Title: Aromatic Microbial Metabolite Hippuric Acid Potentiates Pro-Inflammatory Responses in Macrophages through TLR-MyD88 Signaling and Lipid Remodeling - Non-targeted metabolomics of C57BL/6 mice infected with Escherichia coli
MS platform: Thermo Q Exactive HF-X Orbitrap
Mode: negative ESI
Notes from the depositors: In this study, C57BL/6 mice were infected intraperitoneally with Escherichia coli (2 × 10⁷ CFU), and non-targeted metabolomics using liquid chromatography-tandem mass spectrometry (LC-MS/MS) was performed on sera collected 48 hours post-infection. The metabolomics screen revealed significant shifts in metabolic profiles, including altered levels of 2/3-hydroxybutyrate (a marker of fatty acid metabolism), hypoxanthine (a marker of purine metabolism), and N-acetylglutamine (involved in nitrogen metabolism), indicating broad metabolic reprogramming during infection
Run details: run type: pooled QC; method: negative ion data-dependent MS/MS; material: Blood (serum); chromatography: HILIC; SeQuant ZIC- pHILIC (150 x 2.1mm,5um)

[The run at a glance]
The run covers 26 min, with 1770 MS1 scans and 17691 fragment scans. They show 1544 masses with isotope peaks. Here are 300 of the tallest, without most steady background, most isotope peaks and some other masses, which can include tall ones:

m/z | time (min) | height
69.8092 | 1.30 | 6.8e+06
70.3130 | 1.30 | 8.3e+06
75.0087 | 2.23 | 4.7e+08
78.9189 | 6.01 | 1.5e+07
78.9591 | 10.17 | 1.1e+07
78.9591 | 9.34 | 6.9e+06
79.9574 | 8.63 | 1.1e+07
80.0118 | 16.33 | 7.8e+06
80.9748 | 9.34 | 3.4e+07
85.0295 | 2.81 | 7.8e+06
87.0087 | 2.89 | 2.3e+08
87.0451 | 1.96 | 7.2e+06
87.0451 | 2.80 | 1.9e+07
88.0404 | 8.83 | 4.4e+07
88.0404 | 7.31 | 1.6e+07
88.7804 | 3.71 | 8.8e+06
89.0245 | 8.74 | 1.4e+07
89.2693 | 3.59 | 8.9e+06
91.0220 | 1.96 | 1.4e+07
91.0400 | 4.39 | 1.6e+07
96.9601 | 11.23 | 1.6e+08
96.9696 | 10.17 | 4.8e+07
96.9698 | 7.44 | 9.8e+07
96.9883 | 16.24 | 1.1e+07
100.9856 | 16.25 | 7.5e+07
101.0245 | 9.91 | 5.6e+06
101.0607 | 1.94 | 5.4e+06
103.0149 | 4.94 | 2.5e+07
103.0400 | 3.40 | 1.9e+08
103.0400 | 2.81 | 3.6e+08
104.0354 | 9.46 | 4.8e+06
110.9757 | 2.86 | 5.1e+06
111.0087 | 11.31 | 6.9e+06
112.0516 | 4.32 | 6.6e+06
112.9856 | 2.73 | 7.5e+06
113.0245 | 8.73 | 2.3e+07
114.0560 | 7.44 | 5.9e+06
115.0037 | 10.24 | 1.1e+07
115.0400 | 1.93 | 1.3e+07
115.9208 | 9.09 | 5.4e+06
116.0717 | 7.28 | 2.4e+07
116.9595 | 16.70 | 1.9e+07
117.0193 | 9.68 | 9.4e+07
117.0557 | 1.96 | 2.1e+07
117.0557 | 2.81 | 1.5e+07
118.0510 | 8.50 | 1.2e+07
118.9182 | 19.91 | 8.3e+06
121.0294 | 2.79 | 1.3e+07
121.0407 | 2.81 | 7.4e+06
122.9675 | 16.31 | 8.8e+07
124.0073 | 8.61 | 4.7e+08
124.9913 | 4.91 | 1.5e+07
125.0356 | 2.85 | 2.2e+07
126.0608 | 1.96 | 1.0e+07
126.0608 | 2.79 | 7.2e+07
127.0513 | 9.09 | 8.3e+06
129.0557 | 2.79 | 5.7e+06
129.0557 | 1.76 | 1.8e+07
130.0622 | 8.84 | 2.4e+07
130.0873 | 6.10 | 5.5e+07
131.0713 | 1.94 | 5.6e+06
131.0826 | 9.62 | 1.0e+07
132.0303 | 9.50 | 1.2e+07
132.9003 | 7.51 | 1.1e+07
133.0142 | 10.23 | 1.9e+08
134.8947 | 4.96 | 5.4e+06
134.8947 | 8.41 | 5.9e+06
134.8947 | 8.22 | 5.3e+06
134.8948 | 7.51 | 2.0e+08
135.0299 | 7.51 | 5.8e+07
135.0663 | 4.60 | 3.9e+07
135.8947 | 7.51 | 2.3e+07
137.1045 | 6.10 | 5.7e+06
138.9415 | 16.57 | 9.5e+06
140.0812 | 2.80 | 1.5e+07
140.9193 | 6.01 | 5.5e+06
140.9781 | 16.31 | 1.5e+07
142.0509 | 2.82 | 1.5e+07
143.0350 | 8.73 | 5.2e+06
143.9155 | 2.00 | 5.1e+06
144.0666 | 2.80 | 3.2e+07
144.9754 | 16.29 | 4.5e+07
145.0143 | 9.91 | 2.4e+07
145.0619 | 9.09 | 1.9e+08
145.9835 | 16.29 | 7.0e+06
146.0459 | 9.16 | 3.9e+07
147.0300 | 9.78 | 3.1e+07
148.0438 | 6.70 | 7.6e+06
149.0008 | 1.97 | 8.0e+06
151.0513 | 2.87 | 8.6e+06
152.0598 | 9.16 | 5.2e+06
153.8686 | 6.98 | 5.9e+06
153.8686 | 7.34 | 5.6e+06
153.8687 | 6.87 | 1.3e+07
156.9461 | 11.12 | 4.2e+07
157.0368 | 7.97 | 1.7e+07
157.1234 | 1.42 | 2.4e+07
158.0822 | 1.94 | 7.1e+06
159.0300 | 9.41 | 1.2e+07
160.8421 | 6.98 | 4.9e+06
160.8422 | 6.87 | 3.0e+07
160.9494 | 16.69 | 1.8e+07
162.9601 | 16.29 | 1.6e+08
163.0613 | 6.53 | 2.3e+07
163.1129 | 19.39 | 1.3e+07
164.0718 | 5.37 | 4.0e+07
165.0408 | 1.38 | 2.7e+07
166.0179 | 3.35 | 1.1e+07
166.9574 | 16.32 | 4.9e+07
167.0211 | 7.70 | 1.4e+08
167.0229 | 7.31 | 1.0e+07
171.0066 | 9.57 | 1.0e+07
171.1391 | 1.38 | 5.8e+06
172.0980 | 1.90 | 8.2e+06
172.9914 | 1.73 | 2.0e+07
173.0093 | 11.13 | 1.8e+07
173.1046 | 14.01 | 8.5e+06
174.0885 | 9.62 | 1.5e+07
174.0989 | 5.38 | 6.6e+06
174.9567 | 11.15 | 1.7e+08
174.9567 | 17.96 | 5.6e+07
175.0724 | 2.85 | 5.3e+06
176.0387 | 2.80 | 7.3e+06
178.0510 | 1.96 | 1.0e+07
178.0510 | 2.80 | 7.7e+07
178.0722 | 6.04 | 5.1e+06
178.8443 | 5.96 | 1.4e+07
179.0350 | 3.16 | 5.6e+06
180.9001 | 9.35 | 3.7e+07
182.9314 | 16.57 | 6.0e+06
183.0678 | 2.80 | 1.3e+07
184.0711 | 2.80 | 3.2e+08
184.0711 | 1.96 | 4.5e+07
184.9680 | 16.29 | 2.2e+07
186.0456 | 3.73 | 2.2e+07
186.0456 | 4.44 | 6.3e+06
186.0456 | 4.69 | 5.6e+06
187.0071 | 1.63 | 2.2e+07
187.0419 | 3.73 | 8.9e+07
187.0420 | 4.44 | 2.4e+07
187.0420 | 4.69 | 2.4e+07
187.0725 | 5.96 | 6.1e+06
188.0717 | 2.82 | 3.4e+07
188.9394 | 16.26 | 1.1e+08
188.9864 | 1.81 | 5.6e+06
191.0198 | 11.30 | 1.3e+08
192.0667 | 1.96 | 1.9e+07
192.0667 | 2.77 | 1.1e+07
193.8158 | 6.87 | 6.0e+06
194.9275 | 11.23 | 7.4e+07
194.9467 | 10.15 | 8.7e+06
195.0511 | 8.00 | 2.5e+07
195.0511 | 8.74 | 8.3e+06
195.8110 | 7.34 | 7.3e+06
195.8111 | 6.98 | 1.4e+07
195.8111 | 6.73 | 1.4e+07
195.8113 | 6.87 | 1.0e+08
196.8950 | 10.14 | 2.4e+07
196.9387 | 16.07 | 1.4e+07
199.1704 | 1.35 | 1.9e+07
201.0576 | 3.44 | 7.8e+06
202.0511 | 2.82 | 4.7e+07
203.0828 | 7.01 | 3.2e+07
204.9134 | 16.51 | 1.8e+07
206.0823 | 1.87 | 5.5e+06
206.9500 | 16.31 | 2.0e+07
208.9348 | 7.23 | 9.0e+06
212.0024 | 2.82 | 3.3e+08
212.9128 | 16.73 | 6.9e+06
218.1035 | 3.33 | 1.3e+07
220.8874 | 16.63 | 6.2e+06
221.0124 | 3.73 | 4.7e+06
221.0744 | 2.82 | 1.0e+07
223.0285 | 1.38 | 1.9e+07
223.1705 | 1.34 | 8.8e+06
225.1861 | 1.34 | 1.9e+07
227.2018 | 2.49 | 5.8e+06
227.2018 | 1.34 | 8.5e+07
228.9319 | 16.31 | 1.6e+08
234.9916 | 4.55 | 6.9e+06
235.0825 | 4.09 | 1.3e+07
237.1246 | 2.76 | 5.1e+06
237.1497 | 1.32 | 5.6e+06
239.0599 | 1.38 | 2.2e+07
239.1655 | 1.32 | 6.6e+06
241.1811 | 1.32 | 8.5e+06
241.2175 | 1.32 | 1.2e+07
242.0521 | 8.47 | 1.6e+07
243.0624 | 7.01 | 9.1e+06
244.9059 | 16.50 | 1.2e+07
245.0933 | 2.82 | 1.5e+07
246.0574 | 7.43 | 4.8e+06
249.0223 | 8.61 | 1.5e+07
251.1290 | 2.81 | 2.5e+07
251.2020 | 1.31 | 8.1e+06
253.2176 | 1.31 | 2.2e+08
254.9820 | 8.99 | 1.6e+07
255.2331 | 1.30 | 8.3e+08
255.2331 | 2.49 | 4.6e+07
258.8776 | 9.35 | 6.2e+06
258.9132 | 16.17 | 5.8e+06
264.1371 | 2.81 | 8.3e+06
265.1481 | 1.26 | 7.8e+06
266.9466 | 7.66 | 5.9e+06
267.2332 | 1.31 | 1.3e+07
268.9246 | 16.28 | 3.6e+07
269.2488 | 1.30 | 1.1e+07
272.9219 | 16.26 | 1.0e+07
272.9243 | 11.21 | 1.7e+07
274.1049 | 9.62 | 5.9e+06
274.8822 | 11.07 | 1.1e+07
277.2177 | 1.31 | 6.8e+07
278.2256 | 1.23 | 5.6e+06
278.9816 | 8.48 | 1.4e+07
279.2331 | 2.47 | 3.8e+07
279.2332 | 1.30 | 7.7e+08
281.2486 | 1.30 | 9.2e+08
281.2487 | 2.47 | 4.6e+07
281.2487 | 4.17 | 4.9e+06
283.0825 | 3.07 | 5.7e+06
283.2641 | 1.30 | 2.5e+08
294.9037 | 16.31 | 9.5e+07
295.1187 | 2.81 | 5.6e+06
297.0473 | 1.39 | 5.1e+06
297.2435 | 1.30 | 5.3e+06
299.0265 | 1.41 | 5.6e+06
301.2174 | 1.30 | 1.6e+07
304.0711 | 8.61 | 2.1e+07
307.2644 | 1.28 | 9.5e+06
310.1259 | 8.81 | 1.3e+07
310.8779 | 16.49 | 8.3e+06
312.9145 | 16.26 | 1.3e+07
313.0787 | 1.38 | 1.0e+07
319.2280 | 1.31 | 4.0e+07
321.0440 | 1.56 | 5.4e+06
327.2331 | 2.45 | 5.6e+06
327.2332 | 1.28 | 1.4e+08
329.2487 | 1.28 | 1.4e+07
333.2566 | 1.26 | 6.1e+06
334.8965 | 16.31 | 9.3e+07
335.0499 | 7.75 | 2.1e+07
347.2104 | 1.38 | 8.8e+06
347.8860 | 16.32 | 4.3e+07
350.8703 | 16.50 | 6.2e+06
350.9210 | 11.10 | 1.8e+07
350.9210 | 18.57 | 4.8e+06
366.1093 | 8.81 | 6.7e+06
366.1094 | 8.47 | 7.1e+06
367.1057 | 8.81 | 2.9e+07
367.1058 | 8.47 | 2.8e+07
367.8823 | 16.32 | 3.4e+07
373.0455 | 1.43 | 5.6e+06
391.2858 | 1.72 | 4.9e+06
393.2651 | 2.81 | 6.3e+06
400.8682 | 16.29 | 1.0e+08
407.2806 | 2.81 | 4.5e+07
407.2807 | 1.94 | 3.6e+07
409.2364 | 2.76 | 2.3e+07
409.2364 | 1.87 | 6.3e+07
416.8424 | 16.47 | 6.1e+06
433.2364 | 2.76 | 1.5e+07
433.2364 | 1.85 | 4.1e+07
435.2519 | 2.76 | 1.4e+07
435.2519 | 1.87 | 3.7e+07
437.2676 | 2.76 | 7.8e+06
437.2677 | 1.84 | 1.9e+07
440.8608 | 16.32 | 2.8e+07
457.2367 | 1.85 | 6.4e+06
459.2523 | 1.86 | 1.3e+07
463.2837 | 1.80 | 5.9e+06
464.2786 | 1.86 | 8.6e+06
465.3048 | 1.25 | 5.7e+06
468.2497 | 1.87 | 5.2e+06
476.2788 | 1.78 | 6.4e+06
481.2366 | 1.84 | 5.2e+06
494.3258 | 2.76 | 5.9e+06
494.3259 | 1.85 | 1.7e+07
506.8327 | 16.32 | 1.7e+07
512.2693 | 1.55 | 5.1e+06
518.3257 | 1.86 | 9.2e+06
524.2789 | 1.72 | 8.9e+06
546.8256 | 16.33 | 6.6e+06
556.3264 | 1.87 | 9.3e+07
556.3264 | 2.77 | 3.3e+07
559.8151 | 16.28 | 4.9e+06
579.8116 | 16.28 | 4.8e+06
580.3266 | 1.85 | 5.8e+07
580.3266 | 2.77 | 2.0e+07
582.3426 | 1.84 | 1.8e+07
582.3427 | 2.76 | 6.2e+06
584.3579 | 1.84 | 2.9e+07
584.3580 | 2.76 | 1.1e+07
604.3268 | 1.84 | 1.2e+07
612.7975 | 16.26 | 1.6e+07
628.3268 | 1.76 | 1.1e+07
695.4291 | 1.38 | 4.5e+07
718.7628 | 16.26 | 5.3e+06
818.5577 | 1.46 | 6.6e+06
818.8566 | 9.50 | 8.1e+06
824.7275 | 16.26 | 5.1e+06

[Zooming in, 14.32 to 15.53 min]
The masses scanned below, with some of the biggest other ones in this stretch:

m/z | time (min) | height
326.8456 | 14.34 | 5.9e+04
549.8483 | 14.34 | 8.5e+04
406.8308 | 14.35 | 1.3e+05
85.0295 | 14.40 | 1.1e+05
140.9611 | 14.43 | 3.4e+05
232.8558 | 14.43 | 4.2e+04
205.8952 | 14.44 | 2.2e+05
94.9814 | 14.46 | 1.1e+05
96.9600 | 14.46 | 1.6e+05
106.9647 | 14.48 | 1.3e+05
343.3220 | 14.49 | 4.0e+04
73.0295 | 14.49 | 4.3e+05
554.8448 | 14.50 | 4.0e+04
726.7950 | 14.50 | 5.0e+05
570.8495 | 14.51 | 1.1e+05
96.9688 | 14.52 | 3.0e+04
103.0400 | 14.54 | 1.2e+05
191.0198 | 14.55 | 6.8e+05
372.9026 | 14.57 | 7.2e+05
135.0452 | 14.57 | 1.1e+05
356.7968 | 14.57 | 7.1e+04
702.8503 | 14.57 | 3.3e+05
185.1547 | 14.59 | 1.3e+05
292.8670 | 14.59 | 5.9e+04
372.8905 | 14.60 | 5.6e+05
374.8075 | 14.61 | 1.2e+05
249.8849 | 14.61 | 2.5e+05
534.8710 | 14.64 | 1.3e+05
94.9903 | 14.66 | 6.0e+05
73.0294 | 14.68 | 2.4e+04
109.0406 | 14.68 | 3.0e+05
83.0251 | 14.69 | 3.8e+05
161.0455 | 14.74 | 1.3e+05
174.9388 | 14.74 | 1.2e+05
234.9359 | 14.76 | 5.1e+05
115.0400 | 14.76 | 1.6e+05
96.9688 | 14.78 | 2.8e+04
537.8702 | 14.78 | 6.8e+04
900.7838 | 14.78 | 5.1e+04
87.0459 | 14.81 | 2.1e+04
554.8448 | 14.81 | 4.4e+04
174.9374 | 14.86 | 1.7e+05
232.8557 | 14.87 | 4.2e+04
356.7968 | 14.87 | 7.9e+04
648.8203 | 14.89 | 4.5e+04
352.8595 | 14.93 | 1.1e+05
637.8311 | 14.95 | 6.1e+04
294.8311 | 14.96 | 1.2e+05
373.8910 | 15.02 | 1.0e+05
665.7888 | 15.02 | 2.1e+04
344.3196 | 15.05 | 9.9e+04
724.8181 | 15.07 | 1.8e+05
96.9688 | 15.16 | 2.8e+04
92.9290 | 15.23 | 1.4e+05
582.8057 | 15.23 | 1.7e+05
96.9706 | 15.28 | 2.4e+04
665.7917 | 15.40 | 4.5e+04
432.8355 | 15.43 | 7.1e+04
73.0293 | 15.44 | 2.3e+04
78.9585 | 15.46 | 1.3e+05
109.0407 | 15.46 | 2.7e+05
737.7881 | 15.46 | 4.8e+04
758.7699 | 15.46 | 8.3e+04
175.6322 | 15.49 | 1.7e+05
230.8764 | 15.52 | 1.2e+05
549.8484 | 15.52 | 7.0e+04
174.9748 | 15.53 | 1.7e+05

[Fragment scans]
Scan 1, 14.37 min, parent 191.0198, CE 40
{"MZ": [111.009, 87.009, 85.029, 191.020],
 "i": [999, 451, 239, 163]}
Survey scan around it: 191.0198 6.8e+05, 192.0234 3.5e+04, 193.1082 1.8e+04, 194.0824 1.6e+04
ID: Putatively Citric acid (C6H8O7, [M-H]-): O=C(O)CC(O)(CC(=O)O)C(=O)O. Belongs to Carboxylic acids and derivatives.

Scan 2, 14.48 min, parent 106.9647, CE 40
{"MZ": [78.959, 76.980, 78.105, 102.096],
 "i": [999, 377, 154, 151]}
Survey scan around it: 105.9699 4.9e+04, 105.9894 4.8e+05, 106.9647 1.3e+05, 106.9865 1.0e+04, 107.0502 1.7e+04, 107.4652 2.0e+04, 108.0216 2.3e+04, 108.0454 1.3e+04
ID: Likely inorganic or metal-containing ion.

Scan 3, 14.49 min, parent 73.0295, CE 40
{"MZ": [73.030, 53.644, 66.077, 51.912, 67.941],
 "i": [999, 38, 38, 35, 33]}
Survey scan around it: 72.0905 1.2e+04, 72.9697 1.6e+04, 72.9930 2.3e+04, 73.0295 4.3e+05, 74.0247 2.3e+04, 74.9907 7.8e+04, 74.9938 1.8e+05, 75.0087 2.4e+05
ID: Best ion formula, uncertain: C3H5O2-.

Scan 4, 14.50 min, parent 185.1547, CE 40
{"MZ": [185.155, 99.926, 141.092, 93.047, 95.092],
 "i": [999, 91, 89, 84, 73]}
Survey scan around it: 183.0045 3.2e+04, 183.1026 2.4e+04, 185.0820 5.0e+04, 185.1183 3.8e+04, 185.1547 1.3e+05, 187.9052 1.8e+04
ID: Likely formula C11H22O2 ([M-H]-, ion C11H21O2-).

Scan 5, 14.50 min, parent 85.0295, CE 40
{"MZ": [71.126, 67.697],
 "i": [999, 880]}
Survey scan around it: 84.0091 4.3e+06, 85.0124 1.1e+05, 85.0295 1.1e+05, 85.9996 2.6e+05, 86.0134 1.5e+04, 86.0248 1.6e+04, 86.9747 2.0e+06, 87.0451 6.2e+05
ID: Composition C4H5O2-; not identified further. May be an in-source fragment. Much of the strong signal is not assigned to this ion. The spectrum may be mixed.

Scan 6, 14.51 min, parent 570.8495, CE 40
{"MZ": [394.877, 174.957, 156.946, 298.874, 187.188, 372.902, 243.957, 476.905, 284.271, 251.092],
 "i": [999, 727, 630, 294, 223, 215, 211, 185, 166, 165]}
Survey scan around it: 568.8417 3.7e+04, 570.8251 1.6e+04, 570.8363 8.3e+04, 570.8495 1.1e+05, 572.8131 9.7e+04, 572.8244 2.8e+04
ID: Likely inorganic or metal-containing ion.

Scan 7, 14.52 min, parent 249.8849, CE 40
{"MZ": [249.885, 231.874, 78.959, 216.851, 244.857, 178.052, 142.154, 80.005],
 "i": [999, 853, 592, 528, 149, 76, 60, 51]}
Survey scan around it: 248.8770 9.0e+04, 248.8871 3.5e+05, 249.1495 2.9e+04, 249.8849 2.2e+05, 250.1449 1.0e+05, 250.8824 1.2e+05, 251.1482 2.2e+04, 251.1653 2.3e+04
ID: Likely inorganic or metal-containing ion.

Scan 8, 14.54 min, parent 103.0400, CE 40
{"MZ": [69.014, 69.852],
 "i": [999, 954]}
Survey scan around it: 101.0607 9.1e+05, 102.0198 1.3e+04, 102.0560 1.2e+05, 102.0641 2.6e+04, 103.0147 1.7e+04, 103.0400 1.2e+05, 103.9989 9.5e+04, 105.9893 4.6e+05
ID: Best ion formula, uncertain: C4H7O3-. This scan alone may not settle the call. Much of the strong signal is not assigned to this ion.

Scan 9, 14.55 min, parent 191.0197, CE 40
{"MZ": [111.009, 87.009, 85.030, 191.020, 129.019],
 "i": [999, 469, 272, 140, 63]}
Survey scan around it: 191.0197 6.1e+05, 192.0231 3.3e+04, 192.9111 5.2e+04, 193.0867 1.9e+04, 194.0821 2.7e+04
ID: Citric acid, C6H8O7, [M-H]-, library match (level 2). SMILES O=C(O)CC(O)(CC(=O)O)C(=O)O. Compound class: Organic acids and derivatives > Carboxylic acids and derivatives.

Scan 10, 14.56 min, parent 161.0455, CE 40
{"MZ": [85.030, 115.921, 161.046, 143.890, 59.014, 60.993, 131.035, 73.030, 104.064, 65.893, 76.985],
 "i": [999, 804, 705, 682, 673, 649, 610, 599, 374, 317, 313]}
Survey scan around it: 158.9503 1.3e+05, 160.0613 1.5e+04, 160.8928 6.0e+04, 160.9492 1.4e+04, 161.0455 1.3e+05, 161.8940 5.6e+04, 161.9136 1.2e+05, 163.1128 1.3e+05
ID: Composition C6H9O5-; not identified further.

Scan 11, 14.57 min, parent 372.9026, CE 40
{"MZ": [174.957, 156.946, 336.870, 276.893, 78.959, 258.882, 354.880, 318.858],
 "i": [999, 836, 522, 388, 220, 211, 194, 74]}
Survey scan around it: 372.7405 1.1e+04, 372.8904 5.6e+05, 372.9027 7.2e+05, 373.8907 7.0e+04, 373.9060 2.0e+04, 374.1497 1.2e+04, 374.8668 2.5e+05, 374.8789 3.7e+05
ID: Likely inorganic or metal-containing ion.

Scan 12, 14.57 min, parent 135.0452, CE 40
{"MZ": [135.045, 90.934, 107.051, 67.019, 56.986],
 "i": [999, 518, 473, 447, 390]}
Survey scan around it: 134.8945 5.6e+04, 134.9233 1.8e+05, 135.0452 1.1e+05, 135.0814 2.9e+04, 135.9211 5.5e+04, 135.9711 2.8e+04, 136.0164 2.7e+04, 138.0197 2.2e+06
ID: Composition C8H7O2-; not identified further. The spectrum may be mixed.

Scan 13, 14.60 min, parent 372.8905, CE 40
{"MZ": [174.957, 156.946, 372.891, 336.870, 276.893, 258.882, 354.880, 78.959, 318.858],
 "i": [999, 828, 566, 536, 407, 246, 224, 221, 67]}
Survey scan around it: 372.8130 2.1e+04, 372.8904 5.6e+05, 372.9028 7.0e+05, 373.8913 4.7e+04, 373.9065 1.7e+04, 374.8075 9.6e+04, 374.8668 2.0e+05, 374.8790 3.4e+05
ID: Likely inorganic or metal-containing ion. The spectrum may be mixed.

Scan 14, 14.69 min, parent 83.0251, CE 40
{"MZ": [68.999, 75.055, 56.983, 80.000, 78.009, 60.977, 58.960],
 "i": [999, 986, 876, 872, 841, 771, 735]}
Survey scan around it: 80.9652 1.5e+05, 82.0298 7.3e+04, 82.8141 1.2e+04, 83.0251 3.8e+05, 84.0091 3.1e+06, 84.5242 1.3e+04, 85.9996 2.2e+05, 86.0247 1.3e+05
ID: Best ion formula, uncertain: C3H3N2O-. Much of the strong signal is not assigned to this ion.

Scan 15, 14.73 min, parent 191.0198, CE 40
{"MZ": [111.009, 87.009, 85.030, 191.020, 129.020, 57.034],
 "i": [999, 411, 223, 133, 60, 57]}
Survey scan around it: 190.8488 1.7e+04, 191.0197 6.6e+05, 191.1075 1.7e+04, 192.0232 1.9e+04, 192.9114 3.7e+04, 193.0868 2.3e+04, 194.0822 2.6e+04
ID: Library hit: Citric acid; C6H8O7; [M-H]-; O=C(O)CC(O)(CC(=O)O)C(=O)O. Class: Organic acids and derivatives > Carboxylic acids and derivatives.

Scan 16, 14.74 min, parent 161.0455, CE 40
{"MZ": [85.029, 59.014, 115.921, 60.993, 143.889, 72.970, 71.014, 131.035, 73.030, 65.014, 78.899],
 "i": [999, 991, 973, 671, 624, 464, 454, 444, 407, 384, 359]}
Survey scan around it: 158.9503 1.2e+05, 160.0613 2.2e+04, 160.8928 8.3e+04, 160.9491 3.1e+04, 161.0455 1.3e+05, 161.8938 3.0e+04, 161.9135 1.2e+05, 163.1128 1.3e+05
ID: Composition C6H9O5-; not identified further.

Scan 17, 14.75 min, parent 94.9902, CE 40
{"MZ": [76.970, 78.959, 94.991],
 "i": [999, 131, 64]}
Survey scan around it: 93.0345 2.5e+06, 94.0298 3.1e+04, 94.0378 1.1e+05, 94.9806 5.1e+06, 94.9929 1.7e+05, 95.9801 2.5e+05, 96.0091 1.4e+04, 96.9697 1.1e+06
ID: Best ion formula, uncertain: CH4O3P-. Much of the strong signal is not assigned to this ion. The spectrum may be mixed.

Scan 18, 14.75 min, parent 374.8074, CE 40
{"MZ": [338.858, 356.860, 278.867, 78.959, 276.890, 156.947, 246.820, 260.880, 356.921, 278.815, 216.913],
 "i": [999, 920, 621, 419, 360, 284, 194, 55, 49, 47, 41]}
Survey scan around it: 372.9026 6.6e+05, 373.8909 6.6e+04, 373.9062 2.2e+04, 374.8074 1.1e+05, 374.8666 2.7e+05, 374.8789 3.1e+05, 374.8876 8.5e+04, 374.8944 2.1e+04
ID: Likely inorganic or metal-containing ion. The spectrum may be mixed.

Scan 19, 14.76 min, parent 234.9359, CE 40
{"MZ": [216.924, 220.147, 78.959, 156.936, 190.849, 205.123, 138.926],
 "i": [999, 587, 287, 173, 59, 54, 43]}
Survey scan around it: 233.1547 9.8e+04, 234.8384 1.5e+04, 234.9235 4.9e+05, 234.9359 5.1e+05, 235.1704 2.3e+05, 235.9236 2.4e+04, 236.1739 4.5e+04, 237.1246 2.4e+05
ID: Likely inorganic or metal-containing ion. The spectrum may be mixed.

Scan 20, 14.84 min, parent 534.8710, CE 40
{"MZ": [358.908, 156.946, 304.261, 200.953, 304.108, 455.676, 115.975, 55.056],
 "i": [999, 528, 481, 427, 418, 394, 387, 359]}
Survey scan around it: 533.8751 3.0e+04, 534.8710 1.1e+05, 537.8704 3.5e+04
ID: Likely inorganic or metal-containing ion.

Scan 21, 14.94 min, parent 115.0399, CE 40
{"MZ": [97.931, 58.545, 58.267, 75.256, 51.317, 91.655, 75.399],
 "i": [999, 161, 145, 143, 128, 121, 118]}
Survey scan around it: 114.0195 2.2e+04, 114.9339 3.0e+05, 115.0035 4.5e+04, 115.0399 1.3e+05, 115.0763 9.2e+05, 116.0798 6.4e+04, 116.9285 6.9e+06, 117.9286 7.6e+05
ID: Composition C5H7O3-; not identified further. This scan alone may not settle the call. The spectrum may be mixed.

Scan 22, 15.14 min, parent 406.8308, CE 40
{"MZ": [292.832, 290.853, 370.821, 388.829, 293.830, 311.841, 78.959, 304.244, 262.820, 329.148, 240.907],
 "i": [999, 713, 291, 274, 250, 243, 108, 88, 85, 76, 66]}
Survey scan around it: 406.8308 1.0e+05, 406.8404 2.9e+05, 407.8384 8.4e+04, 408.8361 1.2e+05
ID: Likely inorganic or metal-containing ion. The spectrum may be mixed.

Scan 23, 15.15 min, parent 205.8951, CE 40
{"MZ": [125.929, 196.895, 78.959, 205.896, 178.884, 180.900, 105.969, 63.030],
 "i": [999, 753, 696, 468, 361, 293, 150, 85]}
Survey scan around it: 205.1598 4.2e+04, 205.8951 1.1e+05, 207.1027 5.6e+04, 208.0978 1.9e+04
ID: Likely inorganic or metal-containing ion.

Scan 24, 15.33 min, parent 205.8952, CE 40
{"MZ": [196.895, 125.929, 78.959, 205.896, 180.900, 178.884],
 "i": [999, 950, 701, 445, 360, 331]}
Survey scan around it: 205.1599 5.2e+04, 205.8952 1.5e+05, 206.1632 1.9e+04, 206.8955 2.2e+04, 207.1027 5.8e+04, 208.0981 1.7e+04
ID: Likely inorganic or metal-containing ion.

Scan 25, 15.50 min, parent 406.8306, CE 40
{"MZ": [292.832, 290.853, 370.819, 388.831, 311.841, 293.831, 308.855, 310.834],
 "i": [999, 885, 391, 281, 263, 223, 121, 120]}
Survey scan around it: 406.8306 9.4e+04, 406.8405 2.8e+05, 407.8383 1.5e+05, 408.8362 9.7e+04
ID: Likely inorganic or metal-containing ion. The spectrum may be mixed.

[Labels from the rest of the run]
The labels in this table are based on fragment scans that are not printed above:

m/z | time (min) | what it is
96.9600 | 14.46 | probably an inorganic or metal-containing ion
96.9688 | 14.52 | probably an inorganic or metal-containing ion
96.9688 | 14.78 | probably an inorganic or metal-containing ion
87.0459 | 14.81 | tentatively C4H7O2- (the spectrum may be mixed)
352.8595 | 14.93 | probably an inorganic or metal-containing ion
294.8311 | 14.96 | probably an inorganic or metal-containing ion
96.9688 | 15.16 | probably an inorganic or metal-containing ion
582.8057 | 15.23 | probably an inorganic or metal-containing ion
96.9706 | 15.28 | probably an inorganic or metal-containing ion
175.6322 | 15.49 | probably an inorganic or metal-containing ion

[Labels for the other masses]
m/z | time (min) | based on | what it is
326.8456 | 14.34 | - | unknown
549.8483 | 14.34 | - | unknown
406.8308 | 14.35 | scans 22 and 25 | probably an inorganic or metal-containing ion
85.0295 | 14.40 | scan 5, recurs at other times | probably C4H5O2- (the spectrum may be mixed) (perhaps background, or a peak's tail)
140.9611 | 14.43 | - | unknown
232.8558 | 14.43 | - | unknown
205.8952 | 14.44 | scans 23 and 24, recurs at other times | probably an inorganic or metal-containing ion (perhaps background, or a peak's tail)
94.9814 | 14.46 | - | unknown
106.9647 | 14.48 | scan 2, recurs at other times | probably an inorganic or metal-containing ion (perhaps background, or a peak's tail)
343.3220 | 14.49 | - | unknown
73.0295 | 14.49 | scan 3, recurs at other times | tentatively C3H5O2- (perhaps background, or a peak's tail)
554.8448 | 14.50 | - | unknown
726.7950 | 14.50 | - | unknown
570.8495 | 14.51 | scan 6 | probably an inorganic or metal-containing ion
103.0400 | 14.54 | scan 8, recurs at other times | tentatively C4H7O3- (the spectrum may be mixed) (perhaps background, or a peak's tail)
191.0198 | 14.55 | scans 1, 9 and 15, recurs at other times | putatively Citric acid, C6H8O7 [M-H]- (perhaps background, or a peak's tail)
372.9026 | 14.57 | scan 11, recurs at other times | probably an inorganic or metal-containing ion (perhaps background, or a peak's tail)
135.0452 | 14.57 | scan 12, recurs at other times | C8H7O2- (the spectrum may be mixed) (perhaps background, or a peak's tail)
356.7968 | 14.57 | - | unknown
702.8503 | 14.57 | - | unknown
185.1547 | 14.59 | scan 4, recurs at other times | probably C11H22O2 [M-H]- (perhaps background, or a peak's tail)
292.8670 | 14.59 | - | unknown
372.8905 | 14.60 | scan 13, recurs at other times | probably an inorganic or metal-containing ion (perhaps background, or a peak's tail)
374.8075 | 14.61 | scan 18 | probably an inorganic or metal-containing ion
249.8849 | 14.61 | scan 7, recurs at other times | probably an inorganic or metal-containing ion (perhaps background, or a peak's tail)
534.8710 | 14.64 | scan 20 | probably an inorganic or metal-containing ion
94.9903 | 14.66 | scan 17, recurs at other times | tentatively CH4O3P- (the spectrum may be mixed) (perhaps background, or a peak's tail)
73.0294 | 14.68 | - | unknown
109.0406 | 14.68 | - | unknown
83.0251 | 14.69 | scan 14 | tentatively C3H3N2O- (the spectrum may be mixed)
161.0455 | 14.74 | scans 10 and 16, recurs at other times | C6H9O5- (perhaps background, or a peak's tail)
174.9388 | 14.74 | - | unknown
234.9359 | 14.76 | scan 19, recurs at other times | probably an inorganic or metal-containing ion (perhaps background, or a peak's tail)
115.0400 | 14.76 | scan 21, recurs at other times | probably C5H7O3- (the spectrum may be mixed) (perhaps background, or a peak's tail)
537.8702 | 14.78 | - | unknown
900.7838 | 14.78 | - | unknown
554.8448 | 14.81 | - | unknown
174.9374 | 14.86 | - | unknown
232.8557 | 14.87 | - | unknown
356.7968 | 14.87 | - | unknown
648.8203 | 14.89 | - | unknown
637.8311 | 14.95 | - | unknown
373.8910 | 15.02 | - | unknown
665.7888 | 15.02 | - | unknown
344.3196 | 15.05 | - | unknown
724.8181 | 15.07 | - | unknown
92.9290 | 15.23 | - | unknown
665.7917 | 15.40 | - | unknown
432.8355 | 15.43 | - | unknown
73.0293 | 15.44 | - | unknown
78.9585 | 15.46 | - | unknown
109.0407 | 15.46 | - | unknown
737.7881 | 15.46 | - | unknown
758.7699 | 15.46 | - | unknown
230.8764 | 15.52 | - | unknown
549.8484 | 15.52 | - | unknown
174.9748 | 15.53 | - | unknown